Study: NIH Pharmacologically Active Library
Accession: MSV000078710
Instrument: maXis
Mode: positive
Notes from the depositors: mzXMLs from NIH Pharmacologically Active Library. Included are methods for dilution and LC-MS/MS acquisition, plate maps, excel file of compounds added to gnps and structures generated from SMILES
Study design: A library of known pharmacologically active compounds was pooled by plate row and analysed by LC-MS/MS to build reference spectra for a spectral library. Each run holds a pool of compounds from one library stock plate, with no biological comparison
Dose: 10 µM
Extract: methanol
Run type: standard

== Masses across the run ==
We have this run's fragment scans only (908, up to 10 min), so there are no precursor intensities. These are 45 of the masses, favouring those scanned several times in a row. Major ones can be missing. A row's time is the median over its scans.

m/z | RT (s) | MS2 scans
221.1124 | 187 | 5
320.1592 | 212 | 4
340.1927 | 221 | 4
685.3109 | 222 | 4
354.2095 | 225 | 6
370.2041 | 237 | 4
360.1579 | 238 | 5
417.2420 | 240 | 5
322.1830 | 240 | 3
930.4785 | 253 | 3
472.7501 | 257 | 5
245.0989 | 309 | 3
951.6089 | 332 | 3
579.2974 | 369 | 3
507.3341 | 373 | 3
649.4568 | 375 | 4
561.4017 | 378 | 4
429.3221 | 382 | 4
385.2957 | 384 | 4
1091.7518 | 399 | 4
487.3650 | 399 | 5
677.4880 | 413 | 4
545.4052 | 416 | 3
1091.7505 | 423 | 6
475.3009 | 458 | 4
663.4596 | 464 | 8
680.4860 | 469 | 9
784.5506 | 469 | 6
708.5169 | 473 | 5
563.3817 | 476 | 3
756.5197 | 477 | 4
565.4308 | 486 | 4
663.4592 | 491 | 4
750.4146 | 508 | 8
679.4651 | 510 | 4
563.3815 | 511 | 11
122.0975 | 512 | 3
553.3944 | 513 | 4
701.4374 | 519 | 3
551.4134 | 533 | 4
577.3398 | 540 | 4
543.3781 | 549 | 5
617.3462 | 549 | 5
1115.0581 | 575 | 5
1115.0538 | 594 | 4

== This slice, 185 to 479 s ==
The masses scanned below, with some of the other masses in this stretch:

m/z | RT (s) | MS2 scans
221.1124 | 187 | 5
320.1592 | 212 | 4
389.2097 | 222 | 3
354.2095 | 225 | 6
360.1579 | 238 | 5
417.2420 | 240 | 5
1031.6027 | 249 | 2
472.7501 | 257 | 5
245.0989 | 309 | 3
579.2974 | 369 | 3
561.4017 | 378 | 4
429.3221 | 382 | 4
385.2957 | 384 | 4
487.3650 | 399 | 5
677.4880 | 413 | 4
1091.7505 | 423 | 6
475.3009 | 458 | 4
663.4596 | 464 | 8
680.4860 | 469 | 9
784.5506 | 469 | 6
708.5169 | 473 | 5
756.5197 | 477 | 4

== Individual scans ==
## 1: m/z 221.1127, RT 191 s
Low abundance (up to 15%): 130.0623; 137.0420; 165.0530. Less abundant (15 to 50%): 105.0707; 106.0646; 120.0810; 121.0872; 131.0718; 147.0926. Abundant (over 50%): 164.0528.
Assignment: [M+H]+ of C12H16N2S: Xylazine, Cc1cccc(C)c1NC1=NCCCS1. Class: Benzene and substituted derivatives.
Possible structures for C12H16N2S [M+H]+ (probability): Xylazine, Cc1cccc(C)c1NC1=NCCCS1 0.97; something else 0.03

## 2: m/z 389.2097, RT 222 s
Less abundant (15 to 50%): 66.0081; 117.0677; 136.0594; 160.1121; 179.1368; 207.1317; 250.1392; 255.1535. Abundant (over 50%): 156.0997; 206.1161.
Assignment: C21H29N2O5+; most likely C21H28N2O5 as [M+H]+. No structure assigned. Class: Carboxylic acids and derivatives.
Possible structures for C21H28N2O5 [M+H]+ (probability): CC(NC(CCc1ccccc1)C(=O)O)C(=O)N1C(C(=O)O)CC2CCCC21 0.46; zabiciprilat, CC(NC(CCc1ccccc1)C(=O)O)C(=O)N1C2CCC(CC2)C1C(=O)O 0.08; something else 0.46

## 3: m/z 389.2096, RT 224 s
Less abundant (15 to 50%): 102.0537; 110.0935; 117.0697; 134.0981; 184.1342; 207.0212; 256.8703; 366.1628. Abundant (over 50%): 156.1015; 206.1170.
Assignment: C21H29N2O5+; most likely C21H28N2O5 as [M+H]+. No structure assigned. Class: Carboxylic acids and derivatives.
Possible structures for C21H28N2O5 [M+H]+ (probability): CC(NC(CCc1ccccc1)C(=O)O)C(=O)N1C(C(=O)O)CC2CCCC21 0.46; zabiciprilat, CC(NC(CCc1ccccc1)C(=O)O)C(=O)N1C2CCC(CC2)C1C(=O)O 0.13; something else 0.41

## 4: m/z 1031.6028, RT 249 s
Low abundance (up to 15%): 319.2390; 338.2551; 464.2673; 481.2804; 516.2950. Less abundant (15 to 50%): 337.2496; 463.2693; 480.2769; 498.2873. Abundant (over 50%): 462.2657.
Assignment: Ion formula C52H91N2O14S2+; adduct and structure open. Class: Steroids and steroid derivatives.

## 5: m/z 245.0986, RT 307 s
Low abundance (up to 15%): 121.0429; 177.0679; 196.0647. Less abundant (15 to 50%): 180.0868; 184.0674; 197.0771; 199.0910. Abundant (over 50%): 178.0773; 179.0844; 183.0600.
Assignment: [M+H]+ of C15H13FO2: Flurbiprofen, CC(C(=O)O)c1ccc(-c2ccccc2)c(F)c1. Class: Benzene and substituted derivatives.
Possible structures for C15H13FO2 [M+H]+ (probability): Flurbiprofen, CC(C(=O)O)c1ccc(-c2ccccc2)c(F)c1 0.98; something else 0.02

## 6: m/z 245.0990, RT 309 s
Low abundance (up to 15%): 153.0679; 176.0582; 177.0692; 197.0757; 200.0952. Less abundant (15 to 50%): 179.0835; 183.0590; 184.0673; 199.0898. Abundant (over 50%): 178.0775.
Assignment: [M+H]+ of C15H13FO2: Flurbiprofen, CC(C(=O)O)c1ccc(-c2ccccc2)c(F)c1. Class: Benzene and substituted derivatives.
Possible structures for C15H13FO2 [M+H]+ (probability): Flurbiprofen, CC(C(=O)O)c1ccc(-c2ccccc2)c(F)c1 0.99; something else 0.01

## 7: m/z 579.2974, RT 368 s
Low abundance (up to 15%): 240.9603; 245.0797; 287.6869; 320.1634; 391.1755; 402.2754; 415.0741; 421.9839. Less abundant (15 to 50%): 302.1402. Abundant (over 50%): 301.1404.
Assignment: Ion formula C32H44NaO8+; adduct and structure open.

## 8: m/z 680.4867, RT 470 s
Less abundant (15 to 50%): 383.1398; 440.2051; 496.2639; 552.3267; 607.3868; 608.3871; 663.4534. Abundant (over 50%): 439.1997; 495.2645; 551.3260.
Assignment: Ion formula C42H67NO4P+; adduct and structure open. Class: Organic phosphoric acids and derivatives.

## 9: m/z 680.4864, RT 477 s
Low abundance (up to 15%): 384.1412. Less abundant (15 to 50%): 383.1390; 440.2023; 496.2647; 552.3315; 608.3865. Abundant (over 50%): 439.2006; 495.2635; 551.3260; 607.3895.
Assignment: Ion formula C42H67NO4P+; adduct and structure open. Class: Organic phosphoric acids and derivatives.

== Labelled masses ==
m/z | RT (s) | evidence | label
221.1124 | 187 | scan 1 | Xylazine, C12H16N2S [M+H]+
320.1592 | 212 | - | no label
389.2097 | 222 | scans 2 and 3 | probably C21H28N2O5 [M+H]+
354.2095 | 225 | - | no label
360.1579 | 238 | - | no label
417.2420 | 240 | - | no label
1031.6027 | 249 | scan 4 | C52H91N2O14S2+
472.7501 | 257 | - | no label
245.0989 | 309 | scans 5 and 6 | Flurbiprofen, C15H13FO2 [M+H]+
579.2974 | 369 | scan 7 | C32H44NaO8+
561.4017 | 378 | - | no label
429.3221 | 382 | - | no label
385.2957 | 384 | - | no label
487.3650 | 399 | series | likely a PEG-type polymer or detergent, in a series 44.026 Da apart in neutral mass
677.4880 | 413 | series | likely a PEG-type polymer or detergent, in a series 44.026 Da apart in neutral mass
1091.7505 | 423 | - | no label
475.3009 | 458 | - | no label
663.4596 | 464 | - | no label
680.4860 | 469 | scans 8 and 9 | C42H67NO4P+
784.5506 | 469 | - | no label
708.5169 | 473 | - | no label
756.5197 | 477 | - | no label